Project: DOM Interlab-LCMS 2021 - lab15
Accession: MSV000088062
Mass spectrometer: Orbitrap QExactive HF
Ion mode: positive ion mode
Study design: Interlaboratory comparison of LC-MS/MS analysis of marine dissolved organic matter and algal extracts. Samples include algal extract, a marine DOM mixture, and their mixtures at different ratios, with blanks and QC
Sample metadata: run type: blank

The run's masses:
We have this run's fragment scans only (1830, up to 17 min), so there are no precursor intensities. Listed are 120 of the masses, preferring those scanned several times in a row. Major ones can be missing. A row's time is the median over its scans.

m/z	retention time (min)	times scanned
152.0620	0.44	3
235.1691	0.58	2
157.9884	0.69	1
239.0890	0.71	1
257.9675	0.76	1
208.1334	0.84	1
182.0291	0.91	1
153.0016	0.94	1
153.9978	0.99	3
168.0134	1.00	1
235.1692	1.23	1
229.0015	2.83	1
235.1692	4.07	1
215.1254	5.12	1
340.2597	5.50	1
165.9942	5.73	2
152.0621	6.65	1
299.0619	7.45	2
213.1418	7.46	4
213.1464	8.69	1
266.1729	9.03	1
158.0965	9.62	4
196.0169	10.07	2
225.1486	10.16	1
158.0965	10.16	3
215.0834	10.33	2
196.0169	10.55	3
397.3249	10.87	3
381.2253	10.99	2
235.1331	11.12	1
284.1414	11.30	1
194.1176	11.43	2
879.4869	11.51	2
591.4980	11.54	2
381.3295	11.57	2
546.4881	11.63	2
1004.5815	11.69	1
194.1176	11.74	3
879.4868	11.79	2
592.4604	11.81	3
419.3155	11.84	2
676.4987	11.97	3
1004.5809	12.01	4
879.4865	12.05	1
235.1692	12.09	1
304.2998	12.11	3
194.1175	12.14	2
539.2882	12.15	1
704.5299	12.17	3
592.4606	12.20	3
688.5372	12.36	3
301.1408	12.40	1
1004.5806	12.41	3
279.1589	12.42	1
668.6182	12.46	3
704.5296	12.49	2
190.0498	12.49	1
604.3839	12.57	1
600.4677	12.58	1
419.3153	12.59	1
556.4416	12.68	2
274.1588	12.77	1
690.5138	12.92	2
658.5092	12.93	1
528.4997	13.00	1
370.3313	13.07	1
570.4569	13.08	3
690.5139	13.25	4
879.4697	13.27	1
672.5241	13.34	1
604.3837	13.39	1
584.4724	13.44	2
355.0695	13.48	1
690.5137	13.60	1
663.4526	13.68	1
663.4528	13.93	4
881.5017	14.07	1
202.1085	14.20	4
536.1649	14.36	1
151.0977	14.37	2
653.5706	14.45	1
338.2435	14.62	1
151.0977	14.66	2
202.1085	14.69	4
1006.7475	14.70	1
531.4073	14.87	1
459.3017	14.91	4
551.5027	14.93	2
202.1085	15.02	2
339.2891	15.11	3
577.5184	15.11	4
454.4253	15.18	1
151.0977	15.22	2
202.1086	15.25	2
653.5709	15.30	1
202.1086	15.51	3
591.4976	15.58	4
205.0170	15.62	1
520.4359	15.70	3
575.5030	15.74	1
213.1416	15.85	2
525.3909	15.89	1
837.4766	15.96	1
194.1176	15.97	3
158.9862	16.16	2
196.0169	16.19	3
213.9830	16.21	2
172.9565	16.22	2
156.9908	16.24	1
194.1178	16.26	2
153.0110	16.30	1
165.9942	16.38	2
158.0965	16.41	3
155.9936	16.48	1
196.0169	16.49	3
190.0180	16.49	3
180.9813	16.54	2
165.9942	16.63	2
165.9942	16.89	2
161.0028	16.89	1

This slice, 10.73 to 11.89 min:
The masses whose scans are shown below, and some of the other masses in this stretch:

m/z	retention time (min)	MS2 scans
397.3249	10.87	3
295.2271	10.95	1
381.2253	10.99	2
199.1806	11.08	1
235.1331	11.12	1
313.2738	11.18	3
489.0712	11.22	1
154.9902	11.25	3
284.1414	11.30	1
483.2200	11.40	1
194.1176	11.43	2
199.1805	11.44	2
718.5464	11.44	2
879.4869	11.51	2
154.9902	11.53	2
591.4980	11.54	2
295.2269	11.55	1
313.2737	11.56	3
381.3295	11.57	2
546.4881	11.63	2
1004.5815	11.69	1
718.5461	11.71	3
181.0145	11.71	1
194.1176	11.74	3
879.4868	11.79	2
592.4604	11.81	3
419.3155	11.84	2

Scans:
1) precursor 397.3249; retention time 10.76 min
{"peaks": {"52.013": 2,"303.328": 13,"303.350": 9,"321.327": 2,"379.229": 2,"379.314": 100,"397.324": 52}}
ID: Tentative formulas, best first: C23H45N2OS+ 0.27. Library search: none.

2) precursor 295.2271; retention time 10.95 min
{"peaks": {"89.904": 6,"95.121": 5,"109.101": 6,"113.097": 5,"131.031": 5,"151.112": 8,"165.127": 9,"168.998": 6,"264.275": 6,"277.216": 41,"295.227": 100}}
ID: Likely formula C18H30O3 ([M+H]+, ion C18H31O3+).
Peak assignments:
109.101: C8H13+
113.097: C7H13O+
151.112: C10H15O+
165.127: C11H17O+
277.216: C18H29O2+ (H2O lost)
295.227: C18H31O3+ (precursor)

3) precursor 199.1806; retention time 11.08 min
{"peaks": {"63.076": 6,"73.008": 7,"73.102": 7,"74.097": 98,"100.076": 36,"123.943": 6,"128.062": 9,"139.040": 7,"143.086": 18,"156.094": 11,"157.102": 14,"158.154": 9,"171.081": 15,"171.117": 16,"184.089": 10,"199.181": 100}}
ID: Likely formula C11H22N2O ([M+H]+, ion C11H23N2O+).
Peak assignments:
73.102: C5H13+
74.097: C4H12N+
100.076: C5H10NO+ (C6H13N lost)
158.154: C9H20NO+ (C2H3N lost)
199.181: C11H23N2O+ (precursor)

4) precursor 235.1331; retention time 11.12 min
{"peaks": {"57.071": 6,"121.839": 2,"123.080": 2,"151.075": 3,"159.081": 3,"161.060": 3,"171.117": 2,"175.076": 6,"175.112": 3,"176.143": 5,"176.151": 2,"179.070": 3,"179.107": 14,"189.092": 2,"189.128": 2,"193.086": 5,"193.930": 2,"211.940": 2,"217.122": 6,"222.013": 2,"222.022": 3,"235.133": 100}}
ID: Ion formula C14H19O3+; adduct and structure open.
Peak assignments:
57.071: C4H9+
123.080: C8H11O+
151.075: C9H11O2+ (C5H8O lost)
159.081: C11H11O+ (C3H8O2 lost)
161.060: C10H9O2+ (C4H10O lost)
171.117: C13H15+ (CH2O2 + H2O lost)
175.076: C11H11O2+ (C3H8O lost)
175.112: C12H15O+ (C2H4O2 lost)
179.070: C10H11O3+ (C4H8 lost)
179.107: C11H15O2+ (C3H4O lost)
189.092: C12H13O2+ (C2H6O lost)
189.128: C13H17O+ (CH2O2 lost)
193.086: C11H13O3+ (C3H6 lost)
217.122: C14H17O2+ (H2O lost)
235.133: C14H19O3+ (precursor)

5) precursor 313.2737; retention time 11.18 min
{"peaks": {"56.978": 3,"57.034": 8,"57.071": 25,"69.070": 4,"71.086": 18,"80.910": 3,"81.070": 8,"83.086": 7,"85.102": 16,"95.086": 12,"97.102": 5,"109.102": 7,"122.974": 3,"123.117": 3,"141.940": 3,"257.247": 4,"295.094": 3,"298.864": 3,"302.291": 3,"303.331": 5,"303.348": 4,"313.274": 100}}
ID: Likely the lipid MG 16:0 (C19H38O4, [M+H-H2O]+).
Peak assignments:
57.034: C3H5O+
57.071: C4H9+
69.070: C5H9+
71.086: C5H11+
81.070: C6H9+
83.086: C6H11+
85.102: C6H13+
95.086: C7H11+
97.102: C7H13+
109.102: C8H13+
123.117: C9H15+
313.274: C19H37O3+ (precursor)

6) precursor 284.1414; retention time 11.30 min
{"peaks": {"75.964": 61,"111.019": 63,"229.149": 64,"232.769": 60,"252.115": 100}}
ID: Metolachlor, CCc1cccc(C)c1N(C(=O)CCl)C(C)COC; C15H22ClNO2, [M+H]+. No standard was run.

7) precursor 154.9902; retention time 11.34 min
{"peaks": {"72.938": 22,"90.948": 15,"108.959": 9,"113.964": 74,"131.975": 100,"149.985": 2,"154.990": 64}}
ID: Reads as inorganic or metal-containing ion.

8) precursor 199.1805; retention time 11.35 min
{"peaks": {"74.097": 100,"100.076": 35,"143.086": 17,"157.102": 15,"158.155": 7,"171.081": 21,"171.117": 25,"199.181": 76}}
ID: Likely formula C11H22N2O ([M+H]+, ion C11H23N2O+). Class: Organic carbonic acids and derivatives.
Peak assignments:
74.097: C4H12N+
100.076: C5H10NO+ (C6H13N lost)
158.155: C9H20NO+ (C2H3N lost)
199.181: C11H23N2O+ (precursor)

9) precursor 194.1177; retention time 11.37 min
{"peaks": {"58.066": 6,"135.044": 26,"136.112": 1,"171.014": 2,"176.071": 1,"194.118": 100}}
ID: [M]+ of C11H16NO2; a weak lead is (4-carboxyphenyl)methyl-trimethylazanium, C[N+](C)(C)Cc1ccc(C(=O)O)cc1 or something close to it.
Structure candidates for C11H16NO2 [M]+, most likely first:
(4-carboxyphenyl)methyl-trimethylazanium, C[N+](C)(C)Cc1ccc(C(=O)O)cc1: 0.34
(3-carboxyphenyl)methyl-trimethylazanium, C[N+](C)(C)Cc1cccc(C(=O)O)c1: 0.06
other: 0.60
Peak assignments:
58.066: C3H8N+
135.044: C8H7O2+ (C3H9N lost)
136.112: C9H14N+ (C2H2O2 lost)
194.118: C11H16NO2+ (precursor)

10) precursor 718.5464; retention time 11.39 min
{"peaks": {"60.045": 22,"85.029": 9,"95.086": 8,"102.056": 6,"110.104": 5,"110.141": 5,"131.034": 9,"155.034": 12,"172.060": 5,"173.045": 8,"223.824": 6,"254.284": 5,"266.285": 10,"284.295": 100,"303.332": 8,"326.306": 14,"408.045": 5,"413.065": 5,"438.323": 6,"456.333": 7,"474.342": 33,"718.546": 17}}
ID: Tentative composition C39H76NO10+.
Peak assignments:
60.045: C2H6NO+
85.029: C4H5O2+
95.086: C7H11+
102.056: C4H8NO2+
131.034: C5H7O4+
155.034: C7H7O4+
172.060: C7H10NO4+
173.045: C7H9O5+
254.284: C17H36N+
266.285: C18H36N+
284.295: C18H38NO+
326.306: C20H40NO2+
456.333: C25H46NO6+
718.546: C39H76NO10+ (precursor)

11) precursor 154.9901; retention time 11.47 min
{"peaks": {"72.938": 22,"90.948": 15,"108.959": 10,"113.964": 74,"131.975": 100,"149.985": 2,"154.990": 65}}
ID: Reads as inorganic or metal-containing ion.

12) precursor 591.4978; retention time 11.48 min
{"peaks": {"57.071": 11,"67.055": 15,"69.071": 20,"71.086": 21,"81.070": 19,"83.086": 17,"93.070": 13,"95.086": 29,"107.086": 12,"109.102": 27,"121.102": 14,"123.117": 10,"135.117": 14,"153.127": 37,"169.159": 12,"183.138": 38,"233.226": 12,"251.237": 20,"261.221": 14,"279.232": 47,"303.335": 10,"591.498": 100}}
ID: Tentative composition C37H67O5+.
Peak assignments:
57.071: C4H9+
67.055: C5H7+
69.071: C5H9+
71.086: C5H11+
81.070: C6H9+
83.086: C6H11+
93.070: C7H9+
95.086: C7H11+
107.086: C8H11+
109.102: C8H13+
121.102: C9H13+
123.117: C9H15+
135.117: C10H15+
153.127: C10H17O+
169.159: C11H21O+
183.138: C11H19O2+
233.226: C17H29+
261.221: C18H29O+
279.232: C18H31O2+
591.498: C37H67O5+ (precursor)

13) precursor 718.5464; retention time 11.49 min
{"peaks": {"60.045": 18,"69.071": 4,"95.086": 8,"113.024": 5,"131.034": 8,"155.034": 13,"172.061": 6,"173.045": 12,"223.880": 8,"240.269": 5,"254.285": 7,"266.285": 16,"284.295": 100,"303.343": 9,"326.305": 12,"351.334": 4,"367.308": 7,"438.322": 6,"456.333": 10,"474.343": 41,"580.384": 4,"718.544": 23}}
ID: Tentative composition C39H76NO10+.
Peak assignments:
60.045: C2H6NO+
69.071: C5H9+
95.086: C7H11+
113.024: C5H5O3+
131.034: C5H7O4+
155.034: C7H7O4+
172.061: C7H10NO4+
173.045: C7H9O5+
240.269: C16H34N+
254.285: C17H36N+
266.285: C18H36N+
284.295: C18H38NO+
456.333: C25H46NO6+
474.343: C25H48NO7+
718.544: C39H76NO10+ (precursor)

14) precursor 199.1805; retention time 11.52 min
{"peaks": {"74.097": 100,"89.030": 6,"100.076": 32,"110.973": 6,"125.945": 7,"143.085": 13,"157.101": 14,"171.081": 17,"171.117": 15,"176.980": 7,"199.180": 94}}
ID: Likely formula C11H22N2O ([M+H]+, ion C11H23N2O+).
Peak assignments:
74.097: C4H12N+
100.076: C5H10NO+ (C6H13N lost)
199.180: C11H23N2O+ (precursor)

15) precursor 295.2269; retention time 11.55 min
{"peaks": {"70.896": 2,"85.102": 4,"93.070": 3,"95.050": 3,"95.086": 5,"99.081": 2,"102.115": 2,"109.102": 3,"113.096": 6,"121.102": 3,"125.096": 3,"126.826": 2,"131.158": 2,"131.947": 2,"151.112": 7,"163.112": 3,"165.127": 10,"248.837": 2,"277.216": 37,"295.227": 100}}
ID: Likely formula C18H30O3 ([M+H]+, ion C18H31O3+). Class: Hydroxy acids and derivatives.
Peak assignments:
85.102: C6H13+
93.070: C7H9+
95.050: C6H7O+
95.086: C7H11+
99.081: C6H11O+
109.102: C8H13+
113.096: C7H13O+
121.102: C9H13+
125.096: C8H13O+
151.112: C10H15O+
163.112: C11H15O+
165.127: C11H17O+
277.216: C18H29O2+ (H2O lost)
295.227: C18H31O3+ (precursor)

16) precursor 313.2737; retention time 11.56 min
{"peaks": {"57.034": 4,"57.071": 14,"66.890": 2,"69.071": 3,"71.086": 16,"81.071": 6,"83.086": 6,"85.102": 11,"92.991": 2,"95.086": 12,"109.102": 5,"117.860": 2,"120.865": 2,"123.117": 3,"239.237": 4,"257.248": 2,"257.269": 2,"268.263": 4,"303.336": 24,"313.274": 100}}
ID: Ion formula C19H37O3+; adduct and structure open. Class: Glycerolipids.
Peak assignments:
57.034: C3H5O+
57.071: C4H9+
69.071: C5H9+
71.086: C5H11+
81.071: C6H9+
83.086: C6H11+
85.102: C6H13+
95.086: C7H11+
109.102: C8H13+
123.117: C9H15+
239.237: C16H31O+ (C3H6O2 lost)
257.248: C16H33O2+ (C3H4O lost)
313.274: C19H37O3+ (precursor)

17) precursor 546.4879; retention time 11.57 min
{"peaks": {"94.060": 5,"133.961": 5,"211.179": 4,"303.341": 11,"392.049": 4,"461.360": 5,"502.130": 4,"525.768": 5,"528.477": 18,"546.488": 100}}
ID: Tentative composition C35H64NO3+.

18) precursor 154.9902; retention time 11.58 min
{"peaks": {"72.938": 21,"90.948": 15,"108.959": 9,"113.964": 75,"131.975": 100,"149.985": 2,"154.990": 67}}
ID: Reads as inorganic or metal-containing ion.

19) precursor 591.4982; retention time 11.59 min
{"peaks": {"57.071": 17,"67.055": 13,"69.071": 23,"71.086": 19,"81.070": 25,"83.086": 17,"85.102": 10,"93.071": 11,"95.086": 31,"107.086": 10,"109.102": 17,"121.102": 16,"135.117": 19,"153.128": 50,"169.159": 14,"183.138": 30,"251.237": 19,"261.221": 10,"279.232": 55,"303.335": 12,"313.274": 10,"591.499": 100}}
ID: Tentative composition C37H67O5+.
Peak assignments:
57.071: C4H9+
67.055: C5H7+
69.071: C5H9+
71.086: C5H11+
81.070: C6H9+
83.086: C6H11+
85.102: C6H13+
93.071: C7H9+
95.086: C7H11+
107.086: C8H11+
109.102: C8H13+
121.102: C9H13+
135.117: C10H15+
153.128: C10H17O+
169.159: C11H21O+
183.138: C11H19O2+
251.237: C17H31O+
279.232: C18H31O2+
313.274: C19H37O3+
591.499: C37H67O5+ (precursor)

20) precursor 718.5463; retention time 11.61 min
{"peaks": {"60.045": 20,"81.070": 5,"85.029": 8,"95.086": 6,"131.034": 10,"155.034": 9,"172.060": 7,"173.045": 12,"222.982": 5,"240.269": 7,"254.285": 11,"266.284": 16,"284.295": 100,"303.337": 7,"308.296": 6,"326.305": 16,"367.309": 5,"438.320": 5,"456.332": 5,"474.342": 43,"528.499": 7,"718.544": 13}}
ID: Tentative composition C39H76NO10+.
Peak assignments:
60.045: C2H6NO+
81.070: C6H9+
85.029: C4H5O2+
95.086: C7H11+
131.034: C5H7O4+
155.034: C7H7O4+
172.060: C7H10NO4+
173.045: C7H9O5+
240.269: C16H34N+
254.285: C17H36N+
266.284: C18H36N+
284.295: C18H38NO+
308.296: C20H38NO+
326.305: C20H40NO2+
456.332: C25H46NO6+
474.342: C25H48NO7+
528.499: C32H66NO4+
718.544: C39H76NO10+ (precursor)

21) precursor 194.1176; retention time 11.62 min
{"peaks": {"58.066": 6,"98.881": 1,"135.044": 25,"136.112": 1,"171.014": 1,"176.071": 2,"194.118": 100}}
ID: [M]+ of C11H16NO2; a weak lead is (4-carboxyphenyl)methyl-trimethylazanium, C[N+](C)(C)Cc1ccc(C(=O)O)cc1 or something close to it.
Structure candidates for C11H16NO2 [M]+, most likely first:
(4-carboxyphenyl)methyl-trimethylazanium, C[N+](C)(C)Cc1ccc(C(=O)O)cc1: 0.34
(3-carboxyphenyl)methyl-trimethylazanium, C[N+](C)(C)Cc1cccc(C(=O)O)c1: 0.06
other: 0.60
Peak assignments:
58.066: C3H8N+
135.044: C8H7O2+ (C3H9N lost)
194.118: C11H16NO2+ (precursor)

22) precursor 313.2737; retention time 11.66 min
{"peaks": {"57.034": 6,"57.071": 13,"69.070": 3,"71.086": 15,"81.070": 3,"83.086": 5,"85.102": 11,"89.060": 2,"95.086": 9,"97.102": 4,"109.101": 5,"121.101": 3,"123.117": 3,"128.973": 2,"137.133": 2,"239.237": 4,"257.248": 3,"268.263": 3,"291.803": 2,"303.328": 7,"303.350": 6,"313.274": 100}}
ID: Likely the lipid MG 16:0 (C19H38O4, [M+H-H2O]+).
Peak assignments:
57.034: C3H5O+
57.071: C4H9+
69.070: C5H9+
71.086: C5H11+
81.070: C6H9+
83.086: C6H11+
85.102: C6H13+
95.086: C7H11+
97.102: C7H13+
109.101: C8H13+
121.101: C9H13+
123.117: C9H15+
137.133: C10H17+
239.237: C16H31O+ (C3H6O2 lost)
257.248: C16H33O2+ (C3H4O lost)
313.274: C19H37O3+ (precursor)

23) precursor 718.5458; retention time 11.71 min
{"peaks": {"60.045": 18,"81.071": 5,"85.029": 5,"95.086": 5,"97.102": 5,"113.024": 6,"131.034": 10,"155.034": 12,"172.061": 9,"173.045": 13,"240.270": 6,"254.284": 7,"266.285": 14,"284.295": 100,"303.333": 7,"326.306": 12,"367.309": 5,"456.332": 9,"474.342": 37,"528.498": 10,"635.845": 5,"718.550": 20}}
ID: Tentative composition C39H76NO10+.
Peak assignments:
60.045: C2H6NO+
81.071: C6H9+
85.029: C4H5O2+
95.086: C7H11+
97.102: C7H13+
113.024: C5H5O3+
131.034: C5H7O4+
155.034: C7H7O4+
172.061: C7H10NO4+
173.045: C7H9O5+
240.270: C16H34N+
254.284: C17H36N+
266.285: C18H36N+
284.295: C18H38NO+
326.306: C20H40NO2+
456.332: C25H46NO6+
474.342: C25H48NO7+
528.498: C32H66NO4+
718.550: C39H76NO10+ (precursor)

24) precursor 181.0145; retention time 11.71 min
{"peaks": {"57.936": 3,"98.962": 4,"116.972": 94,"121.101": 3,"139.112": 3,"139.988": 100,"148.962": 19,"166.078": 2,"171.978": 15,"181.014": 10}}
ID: Reads as inorganic or metal-containing ion.

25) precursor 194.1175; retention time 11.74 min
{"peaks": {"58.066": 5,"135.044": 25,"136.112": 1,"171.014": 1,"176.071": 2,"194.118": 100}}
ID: [M]+ of C11H16NO2; a weak lead is (4-carboxyphenyl)methyl-trimethylazanium, C[N+](C)(C)Cc1ccc(C(=O)O)cc1 or something close to it.
Structure candidates for C11H16NO2 [M]+, most likely first:
(4-carboxyphenyl)methyl-trimethylazanium, C[N+](C)(C)Cc1ccc(C(=O)O)cc1: 0.34
(3-carboxyphenyl)methyl-trimethylazanium, C[N+](C)(C)Cc1cccc(C(=O)O)c1: 0.06
other: 0.60
Peak assignments:
58.066: C3H8N+
135.044: C8H7O2+ (C3H9N lost)
136.112: C9H14N+ (C2H2O2 lost)
194.118: C11H16NO2+ (precursor)

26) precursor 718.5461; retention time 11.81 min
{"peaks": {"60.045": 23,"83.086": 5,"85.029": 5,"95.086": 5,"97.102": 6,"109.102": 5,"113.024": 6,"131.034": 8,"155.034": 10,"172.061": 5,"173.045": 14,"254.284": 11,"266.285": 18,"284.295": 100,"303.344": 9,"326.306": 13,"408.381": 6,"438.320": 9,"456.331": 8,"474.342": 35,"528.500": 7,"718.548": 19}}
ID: Tentative composition C39H76NO10+.
Peak assignments:
60.045: C2H6NO+
83.086: C6H11+
85.029: C4H5O2+
95.086: C7H11+
97.102: C7H13+
109.102: C8H13+
113.024: C5H5O3+
131.034: C5H7O4+
155.034: C7H7O4+
172.061: C7H10NO4+
173.045: C7H9O5+
254.284: C17H36N+
266.285: C18H36N+
284.295: C18H38NO+
326.306: C20H40NO2+
528.500: C32H66NO4+
718.548: C39H76NO10+ (precursor)

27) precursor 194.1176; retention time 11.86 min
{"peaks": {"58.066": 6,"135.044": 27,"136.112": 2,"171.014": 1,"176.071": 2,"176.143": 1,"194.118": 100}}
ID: [M]+ of C11H16NO2; a weak lead is (4-carboxyphenyl)methyl-trimethylazanium, C[N+](C)(C)Cc1ccc(C(=O)O)cc1 or something close to it.
Structure candidates for C11H16NO2 [M]+, most likely first:
(4-carboxyphenyl)methyl-trimethylazanium, C[N+](C)(C)Cc1ccc(C(=O)O)cc1: 0.34
(3-carboxyphenyl)methyl-trimethylazanium, C[N+](C)(C)Cc1cccc(C(=O)O)c1: 0.06
other: 0.60
Peak assignments:
58.066: C3H8N+
135.044: C8H7O2+ (C3H9N lost)
136.112: C9H14N+ (C2H2O2 lost)
194.118: C11H16NO2+ (precursor)

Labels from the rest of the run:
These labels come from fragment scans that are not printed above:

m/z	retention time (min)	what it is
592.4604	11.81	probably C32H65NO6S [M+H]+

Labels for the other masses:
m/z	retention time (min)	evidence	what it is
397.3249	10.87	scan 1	unknown
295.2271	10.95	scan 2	probably C18H30O3 [M+H]+
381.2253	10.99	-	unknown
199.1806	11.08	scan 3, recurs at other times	probably C11H22N2O [M+H]+ (perhaps background, or a peak's tail)
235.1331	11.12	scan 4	C14H19O3+
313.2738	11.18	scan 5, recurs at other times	likely MG 16:0, C19H38O4 [M+H-H2O]+ (perhaps background, or a peak's tail)
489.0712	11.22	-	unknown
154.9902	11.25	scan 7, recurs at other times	probably an inorganic or metal-containing ion (perhaps background, or a peak's tail)
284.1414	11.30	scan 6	likely Metolachlor, C15H22ClNO2 [M+H]+
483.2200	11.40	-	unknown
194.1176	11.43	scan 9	tentatively (4-carboxyphenyl)methyl-trimethylazanium or an isomer, C11H16NO2 [M]+, usually a lab contaminant
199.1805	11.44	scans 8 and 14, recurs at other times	probably C11H22N2O [M+H]+ (perhaps background, or a peak's tail)
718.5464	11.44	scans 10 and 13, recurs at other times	tentatively C39H76NO10+ (perhaps background, or a peak's tail)
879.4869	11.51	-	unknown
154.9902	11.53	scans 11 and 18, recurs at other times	probably an inorganic or metal-containing ion (perhaps background, or a peak's tail)
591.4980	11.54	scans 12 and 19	tentatively C37H67O5+
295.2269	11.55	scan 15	probably C18H30O3 [M+H]+
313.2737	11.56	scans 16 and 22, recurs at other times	likely MG 16:0, C19H38O4 [M+H-H2O]+ (perhaps background, or a peak's tail)
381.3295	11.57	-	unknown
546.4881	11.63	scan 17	tentatively C35H64NO3+
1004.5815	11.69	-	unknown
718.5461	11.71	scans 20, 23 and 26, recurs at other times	tentatively C39H76NO10+ (perhaps background, or a peak's tail)
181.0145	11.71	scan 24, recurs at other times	probably an inorganic or metal-containing ion (perhaps background, or a peak's tail)
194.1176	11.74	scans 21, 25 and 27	tentatively (4-carboxyphenyl)methyl-trimethylazanium or an isomer, C11H16NO2 [M]+, usually a lab contaminant
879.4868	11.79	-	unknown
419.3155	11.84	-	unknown